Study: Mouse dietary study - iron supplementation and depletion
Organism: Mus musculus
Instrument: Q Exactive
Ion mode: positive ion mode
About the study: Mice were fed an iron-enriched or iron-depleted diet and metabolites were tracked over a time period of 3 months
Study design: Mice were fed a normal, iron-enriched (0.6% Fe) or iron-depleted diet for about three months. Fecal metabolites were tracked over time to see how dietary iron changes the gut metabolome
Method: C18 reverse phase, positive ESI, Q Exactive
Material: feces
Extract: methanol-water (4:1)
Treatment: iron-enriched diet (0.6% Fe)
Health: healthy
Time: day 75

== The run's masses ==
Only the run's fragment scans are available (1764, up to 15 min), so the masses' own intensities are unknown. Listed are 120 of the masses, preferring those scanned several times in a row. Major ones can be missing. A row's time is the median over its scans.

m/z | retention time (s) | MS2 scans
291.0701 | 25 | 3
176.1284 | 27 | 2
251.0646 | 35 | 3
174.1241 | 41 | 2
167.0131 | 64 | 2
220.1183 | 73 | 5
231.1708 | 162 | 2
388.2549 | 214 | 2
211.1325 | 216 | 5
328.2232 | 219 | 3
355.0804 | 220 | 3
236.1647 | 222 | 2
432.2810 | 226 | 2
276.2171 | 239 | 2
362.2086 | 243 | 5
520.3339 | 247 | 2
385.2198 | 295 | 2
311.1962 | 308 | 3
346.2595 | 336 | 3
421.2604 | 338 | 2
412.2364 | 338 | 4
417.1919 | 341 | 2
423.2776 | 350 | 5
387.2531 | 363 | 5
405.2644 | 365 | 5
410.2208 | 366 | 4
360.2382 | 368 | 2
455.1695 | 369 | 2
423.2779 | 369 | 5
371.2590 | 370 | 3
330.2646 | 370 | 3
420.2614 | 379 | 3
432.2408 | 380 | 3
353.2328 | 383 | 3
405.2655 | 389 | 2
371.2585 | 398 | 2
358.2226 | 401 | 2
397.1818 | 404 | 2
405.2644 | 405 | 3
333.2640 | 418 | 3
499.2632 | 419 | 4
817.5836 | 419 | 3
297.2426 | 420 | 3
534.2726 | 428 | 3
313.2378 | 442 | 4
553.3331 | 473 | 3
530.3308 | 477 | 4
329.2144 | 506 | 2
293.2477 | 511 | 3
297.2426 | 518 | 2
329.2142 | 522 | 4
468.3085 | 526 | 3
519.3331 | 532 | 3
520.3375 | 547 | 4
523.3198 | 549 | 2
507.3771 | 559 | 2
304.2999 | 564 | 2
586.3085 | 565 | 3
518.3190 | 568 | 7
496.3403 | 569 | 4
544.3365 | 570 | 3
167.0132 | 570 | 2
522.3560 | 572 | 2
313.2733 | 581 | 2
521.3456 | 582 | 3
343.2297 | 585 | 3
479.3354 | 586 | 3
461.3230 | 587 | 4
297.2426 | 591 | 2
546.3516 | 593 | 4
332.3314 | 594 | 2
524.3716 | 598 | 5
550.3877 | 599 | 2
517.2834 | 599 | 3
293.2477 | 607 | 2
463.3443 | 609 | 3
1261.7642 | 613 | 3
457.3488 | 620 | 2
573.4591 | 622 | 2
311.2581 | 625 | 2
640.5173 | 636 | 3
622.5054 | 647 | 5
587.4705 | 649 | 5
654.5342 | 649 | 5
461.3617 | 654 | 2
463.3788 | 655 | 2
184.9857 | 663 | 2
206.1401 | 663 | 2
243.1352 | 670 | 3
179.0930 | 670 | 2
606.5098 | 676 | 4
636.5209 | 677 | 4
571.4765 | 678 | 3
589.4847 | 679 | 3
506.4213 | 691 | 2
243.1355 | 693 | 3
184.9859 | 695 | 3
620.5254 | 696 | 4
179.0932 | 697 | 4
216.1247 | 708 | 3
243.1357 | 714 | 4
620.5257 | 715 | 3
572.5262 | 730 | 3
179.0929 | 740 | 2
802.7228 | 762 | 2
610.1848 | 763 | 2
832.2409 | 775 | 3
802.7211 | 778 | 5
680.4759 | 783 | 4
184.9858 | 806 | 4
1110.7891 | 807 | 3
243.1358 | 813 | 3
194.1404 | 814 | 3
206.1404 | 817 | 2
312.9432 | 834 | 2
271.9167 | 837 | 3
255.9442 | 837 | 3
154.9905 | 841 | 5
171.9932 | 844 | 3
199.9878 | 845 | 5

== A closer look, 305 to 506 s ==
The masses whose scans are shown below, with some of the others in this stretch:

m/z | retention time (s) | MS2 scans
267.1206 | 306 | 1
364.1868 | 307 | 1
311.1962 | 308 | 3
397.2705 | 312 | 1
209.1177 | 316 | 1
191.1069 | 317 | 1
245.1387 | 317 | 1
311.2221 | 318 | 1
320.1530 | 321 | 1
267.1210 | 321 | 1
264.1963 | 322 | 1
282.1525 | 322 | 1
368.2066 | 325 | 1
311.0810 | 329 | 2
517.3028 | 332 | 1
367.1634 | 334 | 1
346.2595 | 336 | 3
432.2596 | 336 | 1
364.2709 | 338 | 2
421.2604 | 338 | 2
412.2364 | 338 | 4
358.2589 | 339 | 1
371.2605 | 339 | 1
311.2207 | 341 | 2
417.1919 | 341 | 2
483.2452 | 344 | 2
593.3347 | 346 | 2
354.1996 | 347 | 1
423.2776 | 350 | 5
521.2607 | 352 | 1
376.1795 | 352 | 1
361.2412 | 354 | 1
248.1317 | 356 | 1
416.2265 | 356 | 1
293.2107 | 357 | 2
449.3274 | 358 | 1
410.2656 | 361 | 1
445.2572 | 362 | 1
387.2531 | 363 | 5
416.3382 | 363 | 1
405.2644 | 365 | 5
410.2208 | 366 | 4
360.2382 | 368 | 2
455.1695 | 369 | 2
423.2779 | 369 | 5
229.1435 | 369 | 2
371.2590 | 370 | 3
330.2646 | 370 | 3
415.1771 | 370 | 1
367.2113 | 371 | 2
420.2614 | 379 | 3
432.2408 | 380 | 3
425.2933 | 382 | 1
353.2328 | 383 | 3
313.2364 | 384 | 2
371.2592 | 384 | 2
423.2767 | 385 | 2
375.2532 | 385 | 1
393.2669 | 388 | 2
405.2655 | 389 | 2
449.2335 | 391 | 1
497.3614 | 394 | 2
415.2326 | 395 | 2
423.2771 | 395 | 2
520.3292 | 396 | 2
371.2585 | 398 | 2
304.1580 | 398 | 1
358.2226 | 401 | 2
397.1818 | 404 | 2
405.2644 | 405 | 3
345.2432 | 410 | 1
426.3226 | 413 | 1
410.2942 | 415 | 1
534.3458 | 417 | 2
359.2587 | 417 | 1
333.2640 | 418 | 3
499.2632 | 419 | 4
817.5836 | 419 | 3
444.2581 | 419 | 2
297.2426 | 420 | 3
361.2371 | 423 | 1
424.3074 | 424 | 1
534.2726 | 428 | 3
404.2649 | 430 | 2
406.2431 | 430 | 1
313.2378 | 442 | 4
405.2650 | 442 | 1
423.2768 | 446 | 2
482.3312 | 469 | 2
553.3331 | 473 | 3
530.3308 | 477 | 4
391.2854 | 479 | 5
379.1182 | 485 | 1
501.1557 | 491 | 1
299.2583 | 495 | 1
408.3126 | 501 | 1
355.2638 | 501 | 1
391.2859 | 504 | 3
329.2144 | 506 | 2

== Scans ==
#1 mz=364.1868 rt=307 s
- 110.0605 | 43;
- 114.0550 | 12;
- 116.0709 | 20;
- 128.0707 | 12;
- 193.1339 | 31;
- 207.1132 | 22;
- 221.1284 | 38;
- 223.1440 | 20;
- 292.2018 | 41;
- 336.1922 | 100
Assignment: The ion is C18H26N3O5+.
Assigned peaks:
336.1922: C17H26N3O4+ loss of CO
292.2018: C16H26N3O2+ loss of C2O3
223.1440: C12H19N2O2+
221.1284: C12H17N2O2+
207.1132: C11H15N2O2+
193.1339: C11H17N2O+
128.0707: C6H10NO2+
116.0709: C5H10NO2+
114.0550: C5H8NO2+
110.0605: C6H8NO+

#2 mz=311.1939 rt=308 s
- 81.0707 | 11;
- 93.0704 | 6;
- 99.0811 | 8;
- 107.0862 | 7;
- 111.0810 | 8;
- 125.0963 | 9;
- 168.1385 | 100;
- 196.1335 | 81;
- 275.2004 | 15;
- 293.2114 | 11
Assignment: Small ions: 111.0810 C7H11O+, 107.0862 C8H11+, 99.0811 C6H11O+, 93.0704 C7H9+, 81.0707 C6H9+.

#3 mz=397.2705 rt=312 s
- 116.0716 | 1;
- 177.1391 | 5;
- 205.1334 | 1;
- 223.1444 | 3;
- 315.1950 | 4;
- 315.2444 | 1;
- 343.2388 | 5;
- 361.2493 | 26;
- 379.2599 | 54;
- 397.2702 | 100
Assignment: The ion is C21H37N2O5+.
Assigned peaks:
397.2702: C21H37N2O5+ precursor
379.2599: C21H35N2O4+ loss of H2O
361.2493: C21H33N2O3+ loss of 2 H2O
343.2388: C21H31N2O2+ loss of 3 H2O
223.1444: C12H19N2O2+
177.1391: C11H17N2+

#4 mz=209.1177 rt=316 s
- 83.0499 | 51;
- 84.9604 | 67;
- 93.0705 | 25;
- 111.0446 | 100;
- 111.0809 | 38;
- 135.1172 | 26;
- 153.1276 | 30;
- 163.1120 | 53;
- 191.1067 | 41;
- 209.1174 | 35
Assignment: The ion is C12H17O3+. Possibly formed in the source.
Assigned peaks:
209.1174: C12H17O3+ precursor
191.1067: C12H15O2+ loss of H2O
163.1120: C11H15O+ loss of CH2O2
153.1276: C10H17O+ loss of C2O2
135.1172: C10H15+ loss of C2H2O3
111.0809: C7H11O+ loss of C5H6O2
111.0446: C6H7O2+ loss of C6H10O
93.0705: C7H9+
83.0499: C5H7O+

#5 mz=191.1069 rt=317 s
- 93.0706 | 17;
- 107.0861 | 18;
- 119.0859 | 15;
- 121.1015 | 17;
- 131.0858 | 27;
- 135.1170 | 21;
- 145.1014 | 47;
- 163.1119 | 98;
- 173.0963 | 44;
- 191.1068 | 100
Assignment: The ion is C12H15O2+.
Assigned peaks:
191.1068: C12H15O2+ precursor
173.0963: C12H13O+ loss of H2O
163.1119: C11H15O+ loss of CO
145.1014: C11H13+ loss of CH2O2
135.1170: C10H15+ loss of C2O2
131.0858: C10H11+ loss of C2H4O2
121.1015: C9H13+ loss of C3H2O2
119.0859: C9H11+ loss of C3H4O2
107.0861: C8H11+ loss of C4H4O2
93.0706: C7H9+ loss of C5H6O2

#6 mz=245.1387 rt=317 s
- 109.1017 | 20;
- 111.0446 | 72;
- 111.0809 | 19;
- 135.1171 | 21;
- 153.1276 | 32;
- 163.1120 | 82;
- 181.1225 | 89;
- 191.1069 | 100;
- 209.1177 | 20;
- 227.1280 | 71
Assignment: Ion C12H21O5+, likely [M+H]+ of C12H20O5; structure open.
Assigned peaks:
227.1280: C12H19O4+ loss of H2O
209.1177: C12H17O3+ loss of 2 H2O
191.1069: C12H15O2+ loss of 3 H2O
181.1225: C11H17O2+ loss of CH2O2 + H2O
163.1120: C11H15O+
153.1276: C10H17O+ loss of C2H4O4
135.1171: C10H15+
111.0809: C7H11O+
111.0446: C6H7O2+
109.1017: C8H13+
Candidates for C12H20O5 [M+H]+, with the chance of each:
4-Oxododecanedioic acid, O=C(O)CCCCCCCC(=O)CCC(=O)O, p=18%
not listed, p=82%

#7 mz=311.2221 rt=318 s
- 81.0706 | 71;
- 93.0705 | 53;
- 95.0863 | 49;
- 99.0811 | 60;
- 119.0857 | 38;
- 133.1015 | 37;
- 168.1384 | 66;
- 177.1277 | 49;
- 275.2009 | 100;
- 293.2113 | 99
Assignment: The ion is C18H31O4+.
Assigned peaks:
293.2113: C18H29O3+ loss of H2O
275.2009: C18H27O2+ loss of 2 H2O
177.1277: C12H17O+
133.1015: C10H13+
119.0857: C9H11+
99.0811: C6H11O+
95.0863: C7H11+
93.0705: C7H9+
81.0706: C6H9+

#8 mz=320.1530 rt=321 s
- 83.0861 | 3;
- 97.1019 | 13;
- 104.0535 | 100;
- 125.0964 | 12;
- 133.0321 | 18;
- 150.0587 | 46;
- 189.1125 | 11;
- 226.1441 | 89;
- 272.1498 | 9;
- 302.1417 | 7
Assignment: Ion C14H26NO5S+, likely [M+H]+ of C14H25NO5S; structure open. Class: Carboxylic acids and derivatives.
Assigned peaks:
272.1498: C13H22NO5+ loss of CH4S
226.1441: C12H20NO3+ loss of C2H6O2S
189.1125: C9H17O4+
150.0587: C5H12NO2S+
133.0321: C5H9O2S+
125.0964: C8H13O+
104.0535: C4H10NS+
97.1019: C7H13+
Candidates for C14H25NO5S [M+H]+, with the chance of each:
CSCCC(NC(=O)CCCCCCCC(=O)O)C(=O)O (in silico), p=22%
not listed, p=78%

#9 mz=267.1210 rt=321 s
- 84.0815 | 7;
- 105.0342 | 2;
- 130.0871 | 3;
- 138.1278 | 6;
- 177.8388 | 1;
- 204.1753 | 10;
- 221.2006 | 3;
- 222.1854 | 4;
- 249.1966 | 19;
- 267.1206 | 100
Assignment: Elutes with scan 6, and the two masses fit one molecule, C12H20O5, as [M+H]+ there and [M+Na]+ here. From this scan alone: Small ions: 130.0871 C6H12NO2+, 84.0815 C5H10N+. Often a marker: 84.0815 (lysine or pipecolate immonium); isomers are possible.

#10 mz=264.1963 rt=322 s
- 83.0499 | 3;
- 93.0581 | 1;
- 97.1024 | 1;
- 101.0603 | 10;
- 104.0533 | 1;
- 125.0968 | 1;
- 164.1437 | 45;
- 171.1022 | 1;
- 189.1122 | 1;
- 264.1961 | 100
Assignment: The ion is C16H26NO2+.
Assigned peaks:
264.1961: C16H26NO2+ precursor
164.1437: C11H18N+
101.0603: C5H9O2+
83.0499: C5H7O+

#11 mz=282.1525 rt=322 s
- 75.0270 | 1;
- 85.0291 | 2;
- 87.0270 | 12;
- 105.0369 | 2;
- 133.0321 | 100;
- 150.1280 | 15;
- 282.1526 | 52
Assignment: Ion C15H24NO2S+, likely [M+H]+ of C15H23NO2S; structure open. Class: Carboxylic acids and derivatives.
Assigned peaks:
282.1526: C15H24NO2S+ precursor
150.1280: C10H16N+
133.0321: C5H9O2S+
87.0270: C4H7S+
Candidates for C15H23NO2S [M+H]+, with the chance of each:
CSCCC(NCCCc1ccc(C)cc1)C(=O)O (in silico), p=10%
not listed, p=90%

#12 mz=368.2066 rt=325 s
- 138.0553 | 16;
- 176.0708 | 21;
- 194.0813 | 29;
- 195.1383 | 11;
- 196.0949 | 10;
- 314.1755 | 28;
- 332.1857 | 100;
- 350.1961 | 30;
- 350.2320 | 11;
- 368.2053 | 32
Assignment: Ion C19H30NO6+, likely [M+H]+ of C19H29NO6; structure open.
Assigned peaks:
368.2053: C19H30NO6+ precursor
350.1961: C19H28NO5+ loss of H2O
332.1857: C19H26NO4+ loss of 2 H2O
314.1755: C19H24NO3+ loss of 3 H2O
195.1383: C12H19O2+
194.0813: C10H12NO3+
176.0708: C10H10NO2+
138.0553: C7H8NO2+

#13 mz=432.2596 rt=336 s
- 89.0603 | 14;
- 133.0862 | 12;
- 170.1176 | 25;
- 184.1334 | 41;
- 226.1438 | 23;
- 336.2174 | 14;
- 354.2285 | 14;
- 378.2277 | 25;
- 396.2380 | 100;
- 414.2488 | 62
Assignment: Ion C21H38NO8+; neutral C21H37NO8, RDBE 4; structure open.
Assigned peaks:
414.2488: C21H36NO7+ loss of H2O
396.2380: C21H34NO6+ loss of 2 H2O
378.2277: C21H32NO5+ loss of 3 H2O
354.2285: C19H32NO5+ loss of C2H6O3
336.2174: C19H30NO4+
226.1438: C12H20NO3+
184.1334: C10H18NO2+
170.1176: C9H16NO2+
133.0862: C6H13O3+
89.0603: C4H9O2+

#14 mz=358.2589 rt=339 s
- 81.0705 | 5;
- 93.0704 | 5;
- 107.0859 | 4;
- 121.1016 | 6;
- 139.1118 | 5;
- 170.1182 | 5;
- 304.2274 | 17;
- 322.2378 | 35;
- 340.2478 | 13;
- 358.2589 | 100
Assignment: Ion C19H36NO5+, likely [M+H]+ of C19H35NO5; structure open.
Assigned peaks:
358.2589: C19H36NO5+ precursor
322.2378: C19H32NO3+ loss of 2 H2O
304.2274: C19H30NO2+ loss of 3 H2O
170.1182: C9H16NO2+
139.1118: C9H15O+
121.1016: C9H13+
107.0859: C8H11+
93.0704: C7H9+
81.0705: C6H9+

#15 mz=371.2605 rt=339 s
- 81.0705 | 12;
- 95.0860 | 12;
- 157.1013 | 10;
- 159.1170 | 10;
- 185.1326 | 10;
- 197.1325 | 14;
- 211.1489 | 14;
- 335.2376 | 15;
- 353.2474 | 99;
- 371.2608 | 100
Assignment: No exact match. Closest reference: Muricholic acid, CC(CCC(=O)O)C1CCC2C3C(O)C(O)C4CC(O)CCC4(C)C3CCC12C ([M+H-2H2O]+ 373.2737), shifted by -2.0157 (-H2). 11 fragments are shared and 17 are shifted. Ion formula C24H35O3+. The formula is firmer than the structure.
Assigned peaks:
371.2608: C24H35O3+ precursor
353.2474: C24H33O2+ loss of H2O
335.2376: C24H31O+ loss of 2 H2O
211.1489: C16H19+
197.1325: C15H17+
185.1326: C14H17+
159.1170: C12H15+
157.1013: C12H13+
95.0860: C7H11+
81.0705: C6H9+

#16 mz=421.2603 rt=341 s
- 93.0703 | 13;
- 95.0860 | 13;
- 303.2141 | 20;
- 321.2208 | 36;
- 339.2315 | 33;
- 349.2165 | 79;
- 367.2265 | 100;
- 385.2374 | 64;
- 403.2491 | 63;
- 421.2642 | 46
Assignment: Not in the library, but it fragments like 3a-7,12-diketo-cholanic-acid (CC(CCC(=O)O)C1CCC2C3C(=O)CC4CC(O)CCC4(C)C3CC(=O)C12C) offset by +15.9949 = +O. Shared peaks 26, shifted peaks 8. Ion C24H37O6+, neutral C24H36O6. Probably an extra oxygen (hydroxylated or oxidized form); the site is not known. The formula is firmer than the structure.
Assigned peaks:
421.2642: C24H37O6+ precursor
403.2491: C24H35O5+ loss of H2O
95.0860: C7H11+
93.0703: C7H9+

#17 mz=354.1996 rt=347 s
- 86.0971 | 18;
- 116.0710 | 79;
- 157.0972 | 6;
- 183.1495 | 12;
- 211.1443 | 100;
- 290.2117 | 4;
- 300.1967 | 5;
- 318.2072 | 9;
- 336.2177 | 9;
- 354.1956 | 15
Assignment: Small ions: 116.0710 C5H10NO2+, 86.0971 C5H12N+. Often a marker: 86.0971 (leucine or isoleucine immonium); isomers are possible.

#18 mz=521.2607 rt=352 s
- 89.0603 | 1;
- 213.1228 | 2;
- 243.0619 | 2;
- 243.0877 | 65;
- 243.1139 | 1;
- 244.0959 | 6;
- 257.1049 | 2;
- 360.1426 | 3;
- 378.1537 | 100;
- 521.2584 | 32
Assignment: Ranked ion formulas (unconfirmed): C25H37N4O8+, score 0.39.

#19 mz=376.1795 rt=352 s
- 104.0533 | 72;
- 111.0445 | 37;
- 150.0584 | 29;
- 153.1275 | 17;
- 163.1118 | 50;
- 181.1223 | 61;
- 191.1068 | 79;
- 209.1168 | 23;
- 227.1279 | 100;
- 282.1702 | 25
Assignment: Ion C17H30NO6S+, likely [M+H]+ of C17H29NO6S; structure open. Class: Carboxylic acids and derivatives.
Assigned peaks:
282.1702: C15H24NO4+ loss of C2H6O2S
227.1279: C12H19O4+
191.1068: C12H15O2+
181.1223: C11H17O2+
163.1118: C11H15O+
153.1275: C10H17O+
150.0584: C5H12NO2S+
111.0445: C6H7O2+
104.0533: C4H10NS+
Candidates for C17H29NO6S [M+H]+, with the chance of each:
CSCCC(NC(=O)CCC(=O)CCCCCCCC(=O)O)C(=O)O (in silico), p=11%
CSCCC(NC(=O)CCCCCCCC(=O)CCC(=O)O)C(=O)O (in silico), p=7%
not listed, p=82%

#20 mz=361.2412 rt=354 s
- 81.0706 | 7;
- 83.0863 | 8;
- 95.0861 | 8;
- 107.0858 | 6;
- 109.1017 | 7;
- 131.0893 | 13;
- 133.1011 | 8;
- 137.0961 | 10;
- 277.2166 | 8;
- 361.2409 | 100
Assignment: Best formula C19H36O4S as [M+H]+; not identified further.
Assigned peaks:
361.2409: C19H37O4S+ precursor
277.2166: C18H29O2+
137.0961: C9H13O+
133.1011: C10H13+
131.0893: C7H15S+
109.1017: C8H13+
107.0858: C8H11+
95.0861: C7H11+
83.0863: C6H11+
81.0706: C6H9+

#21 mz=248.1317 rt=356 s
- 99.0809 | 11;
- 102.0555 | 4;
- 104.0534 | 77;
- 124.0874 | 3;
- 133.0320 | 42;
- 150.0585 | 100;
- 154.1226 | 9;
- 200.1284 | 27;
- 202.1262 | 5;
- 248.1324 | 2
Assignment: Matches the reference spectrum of Met-C6:0. Formula C11H21NO3S, ion [M+H]+, structure CCCCCC(=O)NC(CCSC)C(=O)O.
Assigned peaks:
248.1324: C11H22NO3S+ precursor
202.1262: C10H20NOS+ loss of CH2O2
200.1284: C10H18NO3+ loss of CH4S
154.1226: C9H16NO+ loss of C2H6O2S
150.0585: C5H12NO2S+ (*NC(CCSC)C(=O)O)
133.0320: C5H9O2S+ (*C(CCSC)C(=O)O)
104.0534: C4H10NS+
102.0555: C4H8NO2+
99.0809: C6H11O+ (*C(=O)CCCCC)

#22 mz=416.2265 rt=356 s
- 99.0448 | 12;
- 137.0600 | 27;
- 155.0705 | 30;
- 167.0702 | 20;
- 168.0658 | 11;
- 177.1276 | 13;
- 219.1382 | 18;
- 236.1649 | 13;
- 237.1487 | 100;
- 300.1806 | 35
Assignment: Best ion formula, uncertain: C20H34NO8+.
Assigned peaks:
300.1806: C15H26NO5+
237.1487: C14H21O3+
236.1649: C14H22NO2+
219.1382: C14H19O2+
177.1276: C12H17O+
168.0658: C8H10NO3+
167.0702: C9H11O3+
155.0705: C8H11O3+
137.0600: C8H9O2+
99.0448: C5H7O2+

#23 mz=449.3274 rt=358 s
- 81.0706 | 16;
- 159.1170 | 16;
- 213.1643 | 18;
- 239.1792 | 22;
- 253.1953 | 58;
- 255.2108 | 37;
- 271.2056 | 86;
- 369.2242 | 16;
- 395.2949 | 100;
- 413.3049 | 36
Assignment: The ion is C27H45O5+.
Assigned peaks:
413.3049: C27H41O3+ loss of 2 H2O
395.2949: C27H39O2+ loss of 3 H2O
271.2056: C19H27O+
255.2108: C19H27+
213.1643: C16H21+
159.1170: C12H15+
81.0706: C6H9+
Candidates, with the chance of each:
CC(CCC(O)C(C)C1C(O)CC2C3C(O)CC4CC(O)CCC4(C)C3CCC21C)C(=O)O as [M+H-H2O]+, p=17%
CC(CCC(O)C(C)C1CCC2C3C(O)CC4CC(O)CCC4(C)C3CC(O)C12C)C(=O)O as [M+H-H2O]+, p=9%
CC1CCC(C(C)C2CCC3C4C(O)CC5CC(O)CCC5(C)C4CC(O)C23C)OC1=O as [M+H]+, p=3%
CC(CCC(O)C(C)C(=O)O)C1C(O)CC2C3C(O)CC4CC(O)CCC4(C)C3CCC21C as [M+H-H2O]+, p=3%
not listed, p=68%

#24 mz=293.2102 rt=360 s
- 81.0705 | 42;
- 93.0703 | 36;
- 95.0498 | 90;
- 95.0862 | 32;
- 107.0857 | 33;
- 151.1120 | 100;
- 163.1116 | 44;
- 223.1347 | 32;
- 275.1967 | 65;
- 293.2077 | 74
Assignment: The ion is C18H29O3+.
Assigned peaks:
223.1347: C13H19O3+ loss of C5H10
163.1116: C11H15O+
151.1120: C10H15O+
107.0857: C8H11+
95.0862: C7H11+
95.0498: C6H7O+
93.0703: C7H9+
81.0705: C6H9+

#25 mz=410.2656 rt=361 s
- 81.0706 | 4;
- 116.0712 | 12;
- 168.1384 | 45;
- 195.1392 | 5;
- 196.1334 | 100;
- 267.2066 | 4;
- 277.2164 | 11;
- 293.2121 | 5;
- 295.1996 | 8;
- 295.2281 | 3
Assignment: Ion C21H36N3O5+, likely [M+H]+ of C21H35N3O5; structure open.
Assigned peaks:
293.2121: C18H29O3+
277.2164: C18H29O2+
196.1334: C11H18NO2+
195.1392: C12H19O2+
168.1384: C10H18NO+
116.0712: C5H10NO2+

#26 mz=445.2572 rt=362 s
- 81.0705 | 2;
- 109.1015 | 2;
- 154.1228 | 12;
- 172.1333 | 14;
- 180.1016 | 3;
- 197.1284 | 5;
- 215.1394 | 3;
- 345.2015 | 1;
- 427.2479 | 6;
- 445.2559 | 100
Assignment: The ion is C24H38NaO6+. This ion alone may not settle the call.

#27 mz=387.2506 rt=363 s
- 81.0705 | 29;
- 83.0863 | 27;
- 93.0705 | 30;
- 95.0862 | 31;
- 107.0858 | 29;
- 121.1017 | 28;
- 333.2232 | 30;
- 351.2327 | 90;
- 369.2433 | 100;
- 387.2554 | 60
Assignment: Small ions: 121.1017 C9H13+, 107.0858 C8H11+, 95.0862 C7H11+, 93.0705 C7H9+, 83.0863 C6H11+, 81.0705 C6H9+.

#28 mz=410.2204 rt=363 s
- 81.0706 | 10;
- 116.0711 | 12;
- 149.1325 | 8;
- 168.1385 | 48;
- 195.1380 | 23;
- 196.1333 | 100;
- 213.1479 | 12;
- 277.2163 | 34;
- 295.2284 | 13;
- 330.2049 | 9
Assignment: Best ion formula, uncertain: C18H36NO7S+. A better scan would help confirm this.
Assigned peaks:
196.1333: C11H18NO2+
195.1380: C12H19O2+
168.1385: C10H18NO+
149.1325: C11H17+
81.0706: C6H9+

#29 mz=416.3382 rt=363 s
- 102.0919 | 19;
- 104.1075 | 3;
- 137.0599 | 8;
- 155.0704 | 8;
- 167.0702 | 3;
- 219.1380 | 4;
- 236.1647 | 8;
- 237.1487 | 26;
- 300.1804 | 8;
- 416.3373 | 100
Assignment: Small ions: 104.1075 C5H14NO+, 102.0919 C5H12NO+. Ranked ion formulas (unconfirmed): C23H46NO5+, score 0.46.

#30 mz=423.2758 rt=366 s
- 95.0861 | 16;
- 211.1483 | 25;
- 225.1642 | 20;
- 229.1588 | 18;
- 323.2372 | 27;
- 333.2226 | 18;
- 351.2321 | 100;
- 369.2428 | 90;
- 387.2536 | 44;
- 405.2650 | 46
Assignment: Level 3: related to the [M+H]+ ion of a known compound, CCC(CO)OC(=O)CCC(C)C1CCC2C3C(=O)CC4CC(O)CCC4(C)C3CC(=O)C12C, with -C4H6 (-54.0470 Da). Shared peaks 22, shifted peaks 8. Formula C24H38O6, [M+H]+. The formula is firmer than the structure.
Assigned peaks:
405.2650: C24H37O5+ loss of H2O
387.2536: C24H35O4+ loss of 2 H2O
369.2428: C24H33O3+ loss of 3 H2O
351.2321: C24H31O2+
333.2226: C24H29O+
323.2372: C23H31O+
229.1588: C16H21O+
211.1483: C16H19+
95.0861: C7H11+

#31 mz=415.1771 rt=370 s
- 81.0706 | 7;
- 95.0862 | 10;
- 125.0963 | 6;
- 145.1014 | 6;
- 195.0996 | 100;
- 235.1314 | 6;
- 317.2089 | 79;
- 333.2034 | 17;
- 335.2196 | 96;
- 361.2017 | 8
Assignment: Best ion formula, uncertain: C18H32NaO7S+. This ion alone may not settle the call.
Assigned peaks:
335.2196: C18H32NaO4+ loss of SO3
333.2034: C18H30NaO4+ loss of H2O3S
317.2089: C18H30NaO3+ loss of H2O4S
235.1314: C12H20NaO3+
195.0996: C9H16NaO3+
145.1014: C11H13+
125.0963: C8H13O+
95.0862: C7H11+
81.0706: C6H9+

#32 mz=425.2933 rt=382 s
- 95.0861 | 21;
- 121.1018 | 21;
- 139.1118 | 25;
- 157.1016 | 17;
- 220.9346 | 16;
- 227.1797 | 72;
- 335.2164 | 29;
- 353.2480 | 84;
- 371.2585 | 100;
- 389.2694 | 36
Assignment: Small ions: 157.1016 C12H13+, 121.1018 C9H13+, 95.0861 C7H11+. Ranked ion formulas (unconfirmed): C23H42N2O3P+, score 0.20.

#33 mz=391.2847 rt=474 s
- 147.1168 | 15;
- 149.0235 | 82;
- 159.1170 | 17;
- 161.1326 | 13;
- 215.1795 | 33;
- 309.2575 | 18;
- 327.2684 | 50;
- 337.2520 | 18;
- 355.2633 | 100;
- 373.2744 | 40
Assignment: The ion is C24H39O4+.
Assigned peaks:
373.2744: C24H37O3+ loss of H2O
355.2633: C24H35O2+ loss of 2 H2O
327.2684: C23H35O+ loss of CH2O2 + H2O
309.2575: C23H33+
215.1795: C16H23+
161.1326: C12H17+
159.1170: C12H15+
149.0235: C8H5O3+
147.1168: C11H15+

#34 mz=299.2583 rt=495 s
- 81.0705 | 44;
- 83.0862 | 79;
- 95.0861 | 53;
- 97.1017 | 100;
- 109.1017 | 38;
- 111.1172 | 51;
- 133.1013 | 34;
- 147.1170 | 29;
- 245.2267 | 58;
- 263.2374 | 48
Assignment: The ion is C18H35O3+.
Assigned peaks:
263.2374: C18H31O+ loss of 2 H2O
245.2267: C18H29+ loss of 3 H2O
147.1170: C11H15+
133.1013: C10H13+
111.1172: C8H15+
109.1017: C8H13+
97.1017: C7H13+
95.0861: C7H11+
83.0862: C6H11+
81.0705: C6H9+

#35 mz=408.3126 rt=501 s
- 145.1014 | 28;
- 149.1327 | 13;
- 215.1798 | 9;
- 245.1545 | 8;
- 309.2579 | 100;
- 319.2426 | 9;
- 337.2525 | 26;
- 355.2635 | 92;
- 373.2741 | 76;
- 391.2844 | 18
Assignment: [M+NH4]+ of C24H38O4. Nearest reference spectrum 12-Ketolithocholic acid, CC(CCC(=O)O)C1CCC2C3CCC4CC(O)CCC4(C)C3CC(=O)C12C; the fit is partial, so an isomer is as likely. (Steroids and steroid derivatives).
Assigned peaks:
391.2844: C24H39O4+ loss of NH3
373.2741: C24H37O3+ loss of H2O + NH3
355.2635: C24H35O2+ loss of 2 H2O + NH3
337.2525: C24H33O+
309.2579: C23H33+
215.1798: C16H23+
149.1327: C11H17+
145.1014: C11H13+

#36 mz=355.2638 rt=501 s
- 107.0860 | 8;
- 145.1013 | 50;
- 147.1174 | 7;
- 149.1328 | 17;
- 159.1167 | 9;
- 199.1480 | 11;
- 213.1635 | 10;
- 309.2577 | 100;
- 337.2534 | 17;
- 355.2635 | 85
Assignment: Elutes with scan 35, and together they fit one molecule, C24H38O4, as [M+NH4]+ there and [M+H-2H2O]+ here. So this ion is probably C24H35O2+.
Assigned peaks:
355.2635: C24H35O2+ precursor
337.2534: C24H33O+ loss of H2O
309.2577: C23H33+ loss of CH2O2
199.1480: C15H19+
159.1167: C12H15+
149.1328: C11H17+
147.1174: C11H15+
145.1013: C11H13+
107.0860: C8H11+

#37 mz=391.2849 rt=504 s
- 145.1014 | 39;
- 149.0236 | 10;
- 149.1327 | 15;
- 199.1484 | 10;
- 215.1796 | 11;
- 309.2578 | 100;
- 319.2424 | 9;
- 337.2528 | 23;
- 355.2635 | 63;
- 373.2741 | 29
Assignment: Neutral formula C24H38O4 ([M+H]+); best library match 12-Ketolithocholic acid, SMILES CC(CCC(=O)O)C1CCC2C3CCC4CC(O)CCC4(C)C3CC(=O)C12C.
Assigned peaks:
373.2741: C24H37O3+ loss of H2O
355.2635: C24H35O2+ loss of 2 H2O
337.2528: C24H33O+ loss of 3 H2O
319.2424: C24H31+
309.2578: C23H33+
215.1796: C16H23+
199.1484: C15H19+
149.1327: C11H17+
145.1014: C11H13+

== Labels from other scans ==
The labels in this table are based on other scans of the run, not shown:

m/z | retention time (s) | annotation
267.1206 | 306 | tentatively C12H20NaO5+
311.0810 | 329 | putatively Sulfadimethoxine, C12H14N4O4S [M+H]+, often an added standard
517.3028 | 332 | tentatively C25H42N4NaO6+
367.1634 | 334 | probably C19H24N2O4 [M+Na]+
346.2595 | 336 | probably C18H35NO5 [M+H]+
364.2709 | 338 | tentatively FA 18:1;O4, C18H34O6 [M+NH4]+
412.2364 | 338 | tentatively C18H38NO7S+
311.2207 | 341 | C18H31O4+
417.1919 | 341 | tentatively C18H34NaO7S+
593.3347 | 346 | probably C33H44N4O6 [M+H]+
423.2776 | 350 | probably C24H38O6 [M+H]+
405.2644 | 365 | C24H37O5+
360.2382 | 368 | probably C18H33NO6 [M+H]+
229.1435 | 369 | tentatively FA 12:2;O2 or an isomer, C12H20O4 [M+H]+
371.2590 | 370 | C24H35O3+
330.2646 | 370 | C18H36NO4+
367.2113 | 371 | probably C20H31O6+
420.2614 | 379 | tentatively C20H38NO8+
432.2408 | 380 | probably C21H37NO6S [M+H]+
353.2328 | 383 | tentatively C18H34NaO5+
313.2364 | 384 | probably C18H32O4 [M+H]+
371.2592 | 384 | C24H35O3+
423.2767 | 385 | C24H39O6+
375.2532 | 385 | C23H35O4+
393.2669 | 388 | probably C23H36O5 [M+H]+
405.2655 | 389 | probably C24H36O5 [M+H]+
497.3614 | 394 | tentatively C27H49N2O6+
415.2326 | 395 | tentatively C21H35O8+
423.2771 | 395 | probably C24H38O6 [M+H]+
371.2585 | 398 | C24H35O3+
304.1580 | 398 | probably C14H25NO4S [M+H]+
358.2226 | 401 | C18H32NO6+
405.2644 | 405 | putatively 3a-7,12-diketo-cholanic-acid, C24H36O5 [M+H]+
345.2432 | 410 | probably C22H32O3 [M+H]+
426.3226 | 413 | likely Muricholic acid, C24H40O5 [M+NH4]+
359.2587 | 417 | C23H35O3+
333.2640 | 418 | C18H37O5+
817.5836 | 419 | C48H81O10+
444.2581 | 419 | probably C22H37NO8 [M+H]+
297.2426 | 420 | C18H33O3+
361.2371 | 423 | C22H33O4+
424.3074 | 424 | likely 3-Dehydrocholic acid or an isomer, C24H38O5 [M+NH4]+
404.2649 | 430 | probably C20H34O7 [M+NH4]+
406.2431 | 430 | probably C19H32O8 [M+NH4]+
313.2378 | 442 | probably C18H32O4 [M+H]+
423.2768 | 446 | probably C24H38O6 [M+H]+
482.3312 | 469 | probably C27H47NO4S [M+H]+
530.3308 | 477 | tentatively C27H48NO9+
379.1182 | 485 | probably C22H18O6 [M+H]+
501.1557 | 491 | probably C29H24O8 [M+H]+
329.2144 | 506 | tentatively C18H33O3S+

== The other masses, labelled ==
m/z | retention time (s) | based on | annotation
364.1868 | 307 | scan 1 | C18H26N3O5+
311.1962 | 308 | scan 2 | unknown
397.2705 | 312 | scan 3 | C21H37N2O5+
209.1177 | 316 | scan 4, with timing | probably [M+H-2H2O]+ of the molecule that gives 245.1387 (C12H20O5)
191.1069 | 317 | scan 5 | C12H15O2+
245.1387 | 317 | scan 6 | probably C12H20O5 [M+H]+
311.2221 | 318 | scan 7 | C18H31O4+
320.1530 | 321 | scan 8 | probably C14H25NO5S [M+H]+
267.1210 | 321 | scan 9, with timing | probably [M+Na]+ of the molecule that gives 245.1387 (C12H20O5)
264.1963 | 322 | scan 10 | C16H26NO2+
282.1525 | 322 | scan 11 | probably C15H23NO2S [M+H]+
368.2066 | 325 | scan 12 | probably C19H29NO6 [M+H]+
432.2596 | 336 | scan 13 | C21H38NO8+
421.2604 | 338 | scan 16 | C24H37O6+
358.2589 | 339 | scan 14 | probably C19H35NO5 [M+H]+
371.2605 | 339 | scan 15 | C24H35O3+
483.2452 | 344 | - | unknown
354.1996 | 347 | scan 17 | unknown
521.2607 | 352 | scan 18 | unknown
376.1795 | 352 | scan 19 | probably C17H29NO6S [M+H]+
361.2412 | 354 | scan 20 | probably C19H36O4S [M+H]+
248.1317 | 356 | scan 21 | putatively Met-C6:0, C11H21NO3S [M+H]+
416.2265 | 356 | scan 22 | tentatively C20H34NO8+
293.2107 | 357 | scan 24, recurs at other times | C18H29O3+ (perhaps background, or a peak's tail)
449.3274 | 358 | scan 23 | C27H45O5+
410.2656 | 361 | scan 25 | probably C21H35N3O5 [M+H]+
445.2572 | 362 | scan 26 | probably C24H38NaO6+
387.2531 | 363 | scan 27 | unknown
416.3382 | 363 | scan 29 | unknown
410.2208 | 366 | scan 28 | tentatively C18H36NO7S+
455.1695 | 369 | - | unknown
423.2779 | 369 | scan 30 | probably C24H38O6 [M+H]+
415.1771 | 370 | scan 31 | tentatively C18H32NaO7S+
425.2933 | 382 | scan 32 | unknown
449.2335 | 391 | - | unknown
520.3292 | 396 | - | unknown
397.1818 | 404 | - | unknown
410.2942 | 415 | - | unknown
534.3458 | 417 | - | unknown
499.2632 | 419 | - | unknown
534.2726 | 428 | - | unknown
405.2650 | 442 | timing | probably [M+H-H2O]+ of the molecule that gives 423.2768 (C24H38O6)
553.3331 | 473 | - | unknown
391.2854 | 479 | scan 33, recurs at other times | C24H39O4+ (perhaps background, or a peak's tail)
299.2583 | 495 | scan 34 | C18H35O3+
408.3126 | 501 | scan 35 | tentatively 12-Ketolithocholic acid or an isomer, C24H38O4 [M+NH4]+
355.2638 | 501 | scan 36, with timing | probably [M+H-2H2O]+ of the molecule that gives 408.3126 (tentatively 12-Ketolithocholic acid or an isomer)
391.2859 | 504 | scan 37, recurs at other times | putatively 12-Ketolithocholic acid, C24H38O4 [M+H]+ (perhaps background, or a peak's tail)

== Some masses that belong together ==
- At 317 s, 3 masses probably come from one molecule, C12H20O5: 245.1387 [M+H]+, 267.1210 [M+Na]+ and 209.1177 [M+H-2H2O]+.
- At 446 s, 2 masses probably come from one molecule, C24H38O6: 423.2768 [M+H]+ and 405.2650 [M+H-H2O]+.
- At 501 s, 2 masses probably come from one molecule, tentatively 12-Ketolithocholic acid or an isomer (C24H38O4): 408.3126 [M+NH4]+ and 355.2638 [M+H-2H2O]+.